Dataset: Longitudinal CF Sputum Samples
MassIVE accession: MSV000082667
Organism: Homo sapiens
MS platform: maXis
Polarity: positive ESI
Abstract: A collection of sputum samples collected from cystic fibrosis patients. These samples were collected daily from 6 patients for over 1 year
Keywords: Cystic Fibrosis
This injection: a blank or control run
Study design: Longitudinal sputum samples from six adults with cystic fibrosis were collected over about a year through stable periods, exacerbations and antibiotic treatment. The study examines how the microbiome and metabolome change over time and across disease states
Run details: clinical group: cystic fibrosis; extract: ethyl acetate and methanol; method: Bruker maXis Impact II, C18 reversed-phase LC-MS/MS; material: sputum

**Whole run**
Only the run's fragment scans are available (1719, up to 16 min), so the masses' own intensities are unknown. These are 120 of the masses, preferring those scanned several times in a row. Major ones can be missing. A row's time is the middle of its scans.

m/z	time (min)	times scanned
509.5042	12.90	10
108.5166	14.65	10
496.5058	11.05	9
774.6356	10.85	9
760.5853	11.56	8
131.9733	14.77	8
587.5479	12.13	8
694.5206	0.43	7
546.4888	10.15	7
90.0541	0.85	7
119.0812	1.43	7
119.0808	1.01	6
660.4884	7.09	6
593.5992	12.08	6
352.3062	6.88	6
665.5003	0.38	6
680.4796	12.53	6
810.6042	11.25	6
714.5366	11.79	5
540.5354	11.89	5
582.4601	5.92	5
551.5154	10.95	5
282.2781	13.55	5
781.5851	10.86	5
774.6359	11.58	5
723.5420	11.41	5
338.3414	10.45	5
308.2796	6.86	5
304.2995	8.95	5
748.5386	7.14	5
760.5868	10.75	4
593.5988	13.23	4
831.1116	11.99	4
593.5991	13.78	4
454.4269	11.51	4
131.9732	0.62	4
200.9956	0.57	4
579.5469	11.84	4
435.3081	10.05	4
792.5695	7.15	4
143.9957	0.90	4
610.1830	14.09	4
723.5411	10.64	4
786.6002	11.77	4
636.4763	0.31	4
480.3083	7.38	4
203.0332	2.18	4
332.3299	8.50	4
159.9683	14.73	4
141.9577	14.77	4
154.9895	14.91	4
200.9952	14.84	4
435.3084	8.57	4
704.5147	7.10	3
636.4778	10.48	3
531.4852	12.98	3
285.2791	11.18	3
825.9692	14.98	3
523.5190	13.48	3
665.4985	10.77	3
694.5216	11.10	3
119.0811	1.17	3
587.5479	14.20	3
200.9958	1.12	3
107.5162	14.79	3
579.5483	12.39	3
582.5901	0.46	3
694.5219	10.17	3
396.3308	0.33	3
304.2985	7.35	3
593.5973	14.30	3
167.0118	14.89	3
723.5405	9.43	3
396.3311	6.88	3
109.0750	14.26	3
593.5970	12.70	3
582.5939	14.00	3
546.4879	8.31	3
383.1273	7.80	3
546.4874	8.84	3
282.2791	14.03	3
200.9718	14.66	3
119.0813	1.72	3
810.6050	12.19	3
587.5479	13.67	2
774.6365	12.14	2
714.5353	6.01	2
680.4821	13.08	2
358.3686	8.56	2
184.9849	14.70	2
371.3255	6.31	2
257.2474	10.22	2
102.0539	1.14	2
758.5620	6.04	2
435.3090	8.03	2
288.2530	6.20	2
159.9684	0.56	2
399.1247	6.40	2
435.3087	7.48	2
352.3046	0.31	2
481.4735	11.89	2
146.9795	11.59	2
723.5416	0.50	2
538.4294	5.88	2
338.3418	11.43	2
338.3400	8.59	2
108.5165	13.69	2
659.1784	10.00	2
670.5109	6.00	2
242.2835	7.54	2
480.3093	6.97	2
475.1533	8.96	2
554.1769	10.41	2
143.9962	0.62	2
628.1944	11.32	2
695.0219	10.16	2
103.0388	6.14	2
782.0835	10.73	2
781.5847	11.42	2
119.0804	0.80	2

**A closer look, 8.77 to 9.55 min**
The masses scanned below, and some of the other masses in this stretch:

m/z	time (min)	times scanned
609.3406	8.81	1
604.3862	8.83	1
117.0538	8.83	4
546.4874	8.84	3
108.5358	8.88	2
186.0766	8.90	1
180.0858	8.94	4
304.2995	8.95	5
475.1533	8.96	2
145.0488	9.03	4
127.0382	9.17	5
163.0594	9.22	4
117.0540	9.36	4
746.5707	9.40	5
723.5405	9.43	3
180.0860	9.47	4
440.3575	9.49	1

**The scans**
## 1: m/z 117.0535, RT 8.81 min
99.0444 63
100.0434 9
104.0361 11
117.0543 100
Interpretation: Likely formula C5H8O3 ([M+H]+, ion C5H9O3+). A better scan would help confirm this.
Peaks:
  99.0444 C5H7O2+ (loss of H2O)
  117.0543 C5H9O3+ precursor
Possible structures for C5H8O3 [M+H]+ (probability):
  Levulinic acid, CC(=O)CCC(=O)O, p=21%
  3-Oxopentanoic acid, CCC(=O)CC(=O)O, p=3%
  not listed, p=76%

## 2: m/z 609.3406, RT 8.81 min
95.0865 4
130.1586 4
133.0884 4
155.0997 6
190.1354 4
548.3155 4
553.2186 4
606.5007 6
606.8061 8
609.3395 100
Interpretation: Tentative composition C34H50NaO8+. This ion alone may not settle the call.

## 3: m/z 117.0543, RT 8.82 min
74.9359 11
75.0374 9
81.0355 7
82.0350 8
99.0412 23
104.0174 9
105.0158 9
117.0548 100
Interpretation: Tentative composition C5H9O3+.

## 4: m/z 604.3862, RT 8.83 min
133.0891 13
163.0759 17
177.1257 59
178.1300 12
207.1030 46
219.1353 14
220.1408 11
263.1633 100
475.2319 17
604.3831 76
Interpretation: Tentative composition C34H54NO8+.
Peaks:
  163.0759 C10H11O2+
  177.1257 C12H17O+
  219.1353 C14H19O2+
  263.1633 C16H23O3+
  475.2319 C26H35O8+
  604.3831 C34H54NO8+ precursor

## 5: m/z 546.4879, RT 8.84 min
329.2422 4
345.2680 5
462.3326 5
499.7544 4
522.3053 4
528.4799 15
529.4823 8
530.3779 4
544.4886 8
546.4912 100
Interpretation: Tentative composition C35H64NO3+.

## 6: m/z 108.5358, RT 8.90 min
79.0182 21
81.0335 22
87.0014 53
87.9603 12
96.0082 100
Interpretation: Formula: undetermined. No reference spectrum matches.

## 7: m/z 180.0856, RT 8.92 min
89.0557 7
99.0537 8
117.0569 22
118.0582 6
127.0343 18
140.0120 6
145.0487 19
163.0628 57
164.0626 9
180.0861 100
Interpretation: Ion formula C6H14NO5+; adduct and structure open. A better scan would help confirm this.

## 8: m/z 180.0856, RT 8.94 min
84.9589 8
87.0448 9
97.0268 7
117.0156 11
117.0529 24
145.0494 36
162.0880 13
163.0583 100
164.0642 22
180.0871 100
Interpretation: Likely formula C6H10O5 ([M+NH4]+, ion C6H14NO5+).
Peaks:
  87.0448 C4H7O2+ (loss of C2H7NO3)
  97.0268 C5H5O2+
  117.0529 C5H9O3+ (loss of CH5NO2)
  145.0494 C6H9O4+ (loss of H2O + NH3)
  163.0583 C6H11O5+ (loss of NH3)
  180.0871 C6H14NO5+ precursor
Possible structures for C6H10O5 [M+NH4]+ (probability):
  1,6-anhydro-b-glucose, OC1C2COC(O2)C(O)C1O, p=7%
  1,5-Anhydro-fructose, O=C1COC(CO)C(O)C1O, p=7%
  3,4,5-trihydroxy-6-methyloxan-2-one, CC1OC(=O)C(O)C(O)C1O, p=7%
  3,4,5-trihydroxy-3-methyloxan-2-one, CC1(O)C(=O)OCC(O)C1O, p=3%
  not listed, p=76%

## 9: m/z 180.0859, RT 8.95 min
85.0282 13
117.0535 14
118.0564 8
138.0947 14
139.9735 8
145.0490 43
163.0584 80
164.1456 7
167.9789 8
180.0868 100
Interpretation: Likely formula C6H10O5 ([M+NH4]+, ion C6H14NO5+). A better scan would help confirm this.
Peaks:
  85.0282 C4H5O2+
  117.0535 C5H9O3+ (loss of CH5NO2)
  145.0490 C6H9O4+ (loss of H2O + NH3)
  163.0584 C6H11O5+ (loss of NH3)
  180.0868 C6H14NO5+ precursor
Possible structures for C6H10O5 [M+NH4]+ (probability):
  1,6-anhydro-b-glucose, OC1C2COC(O2)C(O)C1O, p=14%
  1,5-Anhydro-fructose, O=C1COC(CO)C(O)C1O, p=8%
  3,4,5-trihydroxy-6-methyloxan-2-one, CC1OC(=O)C(O)C(O)C1O, p=6%
  3,4,5-trihydroxy-3-methyloxan-2-one, CC1(O)C(=O)OCC(O)C1O, p=3%
  not listed, p=69%

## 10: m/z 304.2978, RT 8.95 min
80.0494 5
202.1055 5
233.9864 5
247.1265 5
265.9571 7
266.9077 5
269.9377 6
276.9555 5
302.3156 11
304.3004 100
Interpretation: By mass alone: 80.0494 C5H6N+. Formula: undetermined. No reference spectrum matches.

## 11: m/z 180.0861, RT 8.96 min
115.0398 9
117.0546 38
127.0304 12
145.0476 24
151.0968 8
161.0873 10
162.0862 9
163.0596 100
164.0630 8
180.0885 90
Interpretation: Losses from the precursor: NH3 to 163.0596. By mass alone: 117.0546 C5H9O3+. Formula: undetermined. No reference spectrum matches.

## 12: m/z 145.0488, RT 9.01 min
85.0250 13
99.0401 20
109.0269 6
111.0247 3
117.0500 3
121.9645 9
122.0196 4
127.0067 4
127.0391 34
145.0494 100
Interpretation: Tentative composition C6H9O4+. This ion alone may not settle the call.

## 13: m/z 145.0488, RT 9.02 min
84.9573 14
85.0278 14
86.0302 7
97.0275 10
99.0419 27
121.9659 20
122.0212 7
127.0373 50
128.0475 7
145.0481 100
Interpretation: Tentative composition C6H9O4+. This ion alone may not settle the call.

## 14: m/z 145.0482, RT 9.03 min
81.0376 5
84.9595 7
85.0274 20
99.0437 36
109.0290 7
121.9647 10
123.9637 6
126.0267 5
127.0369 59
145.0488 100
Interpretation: Tentative composition C6H9O4+. This ion alone may not settle the call.

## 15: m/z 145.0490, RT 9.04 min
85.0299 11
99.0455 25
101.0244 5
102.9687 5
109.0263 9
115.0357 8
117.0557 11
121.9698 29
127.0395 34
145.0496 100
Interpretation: Tentative composition C6H9O4+. This ion alone may not settle the call.

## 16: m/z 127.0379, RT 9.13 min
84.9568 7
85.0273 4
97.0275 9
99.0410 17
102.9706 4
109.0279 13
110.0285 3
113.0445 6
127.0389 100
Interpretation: Tentative composition C6H7O3+. The call may need more than this one scan.

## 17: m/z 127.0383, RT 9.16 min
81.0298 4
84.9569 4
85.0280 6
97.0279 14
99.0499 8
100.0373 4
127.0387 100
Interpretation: Tentative composition C6H7O3+.

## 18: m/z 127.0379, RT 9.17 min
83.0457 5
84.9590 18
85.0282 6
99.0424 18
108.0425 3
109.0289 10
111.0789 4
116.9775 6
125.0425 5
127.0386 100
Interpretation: Tentative composition C6H7O3+. May be an in-source fragment.

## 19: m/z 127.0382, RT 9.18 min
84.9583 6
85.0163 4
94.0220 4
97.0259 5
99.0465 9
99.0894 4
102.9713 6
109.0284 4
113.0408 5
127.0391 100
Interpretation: Tentative composition C6H7O3+. May be an in-source fragment.

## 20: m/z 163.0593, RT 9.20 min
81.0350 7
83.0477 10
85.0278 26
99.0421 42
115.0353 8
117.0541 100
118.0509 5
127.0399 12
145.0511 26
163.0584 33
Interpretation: Ion formula C6H11O5+; adduct and structure open. A better scan would help confirm this.
Peaks:
  83.0477 C5H7O+ (loss of CH4O4)
  85.0278 C4H5O2+ (loss of C2H6O3)
  117.0541 C5H9O3+ (loss of CH2O2)
  127.0399 C6H7O3+ (loss of 2 H2O)
  163.0584 C6H11O5+ precursor

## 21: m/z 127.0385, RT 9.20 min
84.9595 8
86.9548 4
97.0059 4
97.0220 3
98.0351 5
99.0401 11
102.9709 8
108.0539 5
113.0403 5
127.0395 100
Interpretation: Tentative composition C6H7O3+. May be an in-source fragment.

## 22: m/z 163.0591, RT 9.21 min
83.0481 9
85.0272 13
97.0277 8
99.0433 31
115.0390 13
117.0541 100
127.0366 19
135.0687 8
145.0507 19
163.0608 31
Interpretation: Ion formula C6H11O5+; adduct and structure open.
Peaks:
  83.0481 C5H7O+ (loss of CH4O4)
  85.0272 C4H5O2+ (loss of C2H6O3)
  97.0277 C5H5O2+
  99.0433 C5H7O2+ (loss of CH2O2 + H2O)
  115.0390 C5H7O3+ (loss of CH4O2)
  117.0541 C5H9O3+ (loss of CH2O2)
  163.0608 C6H11O5+ precursor

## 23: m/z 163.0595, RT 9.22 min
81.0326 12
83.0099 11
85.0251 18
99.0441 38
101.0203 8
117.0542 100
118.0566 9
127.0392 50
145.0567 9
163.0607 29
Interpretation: Ion formula C6H11O5+; adduct and structure open.
Peaks:
  81.0326 C5H5O+
  99.0441 C5H7O2+ (loss of CH2O2 + H2O)
  117.0542 C5H9O3+ (loss of CH2O2)
  127.0392 C6H7O3+ (loss of 2 H2O)
  163.0607 C6H11O5+ precursor

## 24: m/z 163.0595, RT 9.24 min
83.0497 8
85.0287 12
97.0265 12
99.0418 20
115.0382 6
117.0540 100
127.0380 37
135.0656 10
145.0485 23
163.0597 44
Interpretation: Ion formula C6H11O5+; adduct and structure open.
Peaks:
  83.0497 C5H7O+ (loss of CH4O4)
  85.0287 C4H5O2+ (loss of C2H6O3)
  115.0382 C5H7O3+ (loss of CH4O2)
  117.0540 C5H9O3+ (loss of CH2O2)
  127.0380 C6H7O3+ (loss of 2 H2O)
  135.0656 C5H11O4+ (loss of CO)
  145.0485 C6H9O4+ (loss of H2O)
  163.0597 C6H11O5+ precursor

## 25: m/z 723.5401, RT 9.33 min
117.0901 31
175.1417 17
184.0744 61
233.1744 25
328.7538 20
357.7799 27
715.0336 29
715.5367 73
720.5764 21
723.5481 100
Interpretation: Tentative composition C41H76N2O6P+.

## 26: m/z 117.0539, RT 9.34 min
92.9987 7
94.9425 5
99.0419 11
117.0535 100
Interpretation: Ion formula C5H9O3+; adduct and structure open. A better scan would help confirm this.

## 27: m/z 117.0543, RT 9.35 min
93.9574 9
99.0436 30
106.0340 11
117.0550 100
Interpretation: Likely formula C5H8O3 ([M+H]+, ion C5H9O3+).
Peaks:
  99.0436 C5H7O2+ (loss of H2O)
  117.0550 C5H9O3+ precursor
Possible structures for C5H8O3 [M+H]+ (probability):
  Levulinic acid, CC(=O)CCC(=O)O, p=26%
  not listed, p=74%

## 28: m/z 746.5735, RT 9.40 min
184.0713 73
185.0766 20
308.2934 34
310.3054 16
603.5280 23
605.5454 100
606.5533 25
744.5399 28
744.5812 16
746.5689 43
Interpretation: Probably PE 36:1, C41H80NO8P, as [M+H]+.
Peaks:
  184.0713 C5H15NO4P+
  308.2934 C20H38NO+
  605.5454 C39H73O4+
  606.5533 C35H77NO4P+
  746.5689 C41H81NO8P+ precursor

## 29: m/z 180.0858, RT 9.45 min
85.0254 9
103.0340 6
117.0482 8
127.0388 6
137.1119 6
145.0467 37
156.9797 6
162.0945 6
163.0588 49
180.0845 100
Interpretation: Tentative composition C6H14NO5+.

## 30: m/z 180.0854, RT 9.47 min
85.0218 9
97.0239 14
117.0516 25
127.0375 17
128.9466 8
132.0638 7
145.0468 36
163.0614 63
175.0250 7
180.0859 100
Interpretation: Tentative composition C6H14NO5+. A better scan would help confirm this.

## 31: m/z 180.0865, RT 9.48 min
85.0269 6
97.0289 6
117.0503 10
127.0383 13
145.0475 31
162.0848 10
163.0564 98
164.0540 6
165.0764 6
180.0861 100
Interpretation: Tentative composition C6H14NO5+. A better scan would help confirm this.

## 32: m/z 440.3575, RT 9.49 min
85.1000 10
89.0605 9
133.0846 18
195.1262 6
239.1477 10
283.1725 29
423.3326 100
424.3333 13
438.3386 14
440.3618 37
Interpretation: [M+NH4]+ of C22H46O7; a weak lead is CCCCCCCCCCOCCOCCOCCOCCOCCOCCO or something close to it. Likely class: Organooxygen compounds.
Peaks:
  85.1000 C6H13+
  89.0605 C4H9O2+
  133.0846 C6H13O3+
  239.1477 C10H23O6+
  283.1725 C12H27O7+
  423.3326 C22H47O7+ (loss of NH3)
  440.3618 C22H50NO7+ precursor
Possible structures for C22H46O7 [M+NH4]+ (probability):
  CCCCCCCCCCOCCOCCOCCOCCOCCOCCO, p=35%
  CC(C)CCCCCCCOCCOCCOCCOCCOCCOCCO, p=5%
  CCCCCC(CCC)COCCOCCOCCOCCOCCOCCO, p=3%
  not listed, p=57%

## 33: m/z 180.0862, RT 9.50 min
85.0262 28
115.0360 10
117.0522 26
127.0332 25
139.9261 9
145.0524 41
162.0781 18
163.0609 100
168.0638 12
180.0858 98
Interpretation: Tentative composition C6H14NO5+. A better scan would help confirm this.

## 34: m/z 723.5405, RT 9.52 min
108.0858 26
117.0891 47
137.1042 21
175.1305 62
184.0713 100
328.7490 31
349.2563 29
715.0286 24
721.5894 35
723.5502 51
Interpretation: Formula: undetermined. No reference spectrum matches.

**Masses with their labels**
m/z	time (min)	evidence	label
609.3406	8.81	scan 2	tentatively C34H50NaO8+
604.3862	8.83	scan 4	tentatively C34H54NO8+
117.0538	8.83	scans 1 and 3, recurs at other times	probably C5H8O3 [M+H]+ (perhaps background, or a peak's tail)
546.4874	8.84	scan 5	tentatively C35H64NO3+
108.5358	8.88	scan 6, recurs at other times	unknown (perhaps background, or a peak's tail)
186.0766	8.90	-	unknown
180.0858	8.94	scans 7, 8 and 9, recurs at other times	probably C6H10O5 [M+NH4]+ (perhaps background, or a peak's tail)
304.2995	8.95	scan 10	unknown
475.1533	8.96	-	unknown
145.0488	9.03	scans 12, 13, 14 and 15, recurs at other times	tentatively C6H9O4+ (perhaps background, or a peak's tail)
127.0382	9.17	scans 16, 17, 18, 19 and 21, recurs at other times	tentatively C6H7O3+ (perhaps background, or a peak's tail)
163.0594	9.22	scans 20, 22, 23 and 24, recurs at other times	probably C6H11O5+ (perhaps background, or a peak's tail)
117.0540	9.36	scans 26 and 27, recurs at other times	probably C5H8O3 [M+H]+ (perhaps background, or a peak's tail)
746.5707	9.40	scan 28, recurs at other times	likely PE 36:1, C41H80NO8P [M+H]+ (perhaps background, or a peak's tail)
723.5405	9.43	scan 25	tentatively C41H76N2O6P+
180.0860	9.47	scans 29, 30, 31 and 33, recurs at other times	tentatively C6H14NO5+ (perhaps background, or a peak's tail)
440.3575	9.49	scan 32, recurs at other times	tentatively CCCCCCCCCCOCCOCCOCCOCCOCCOCCO or an isomer, C22H46O7 [M+NH4]+, usually a lab contaminant (perhaps background, or a peak's tail)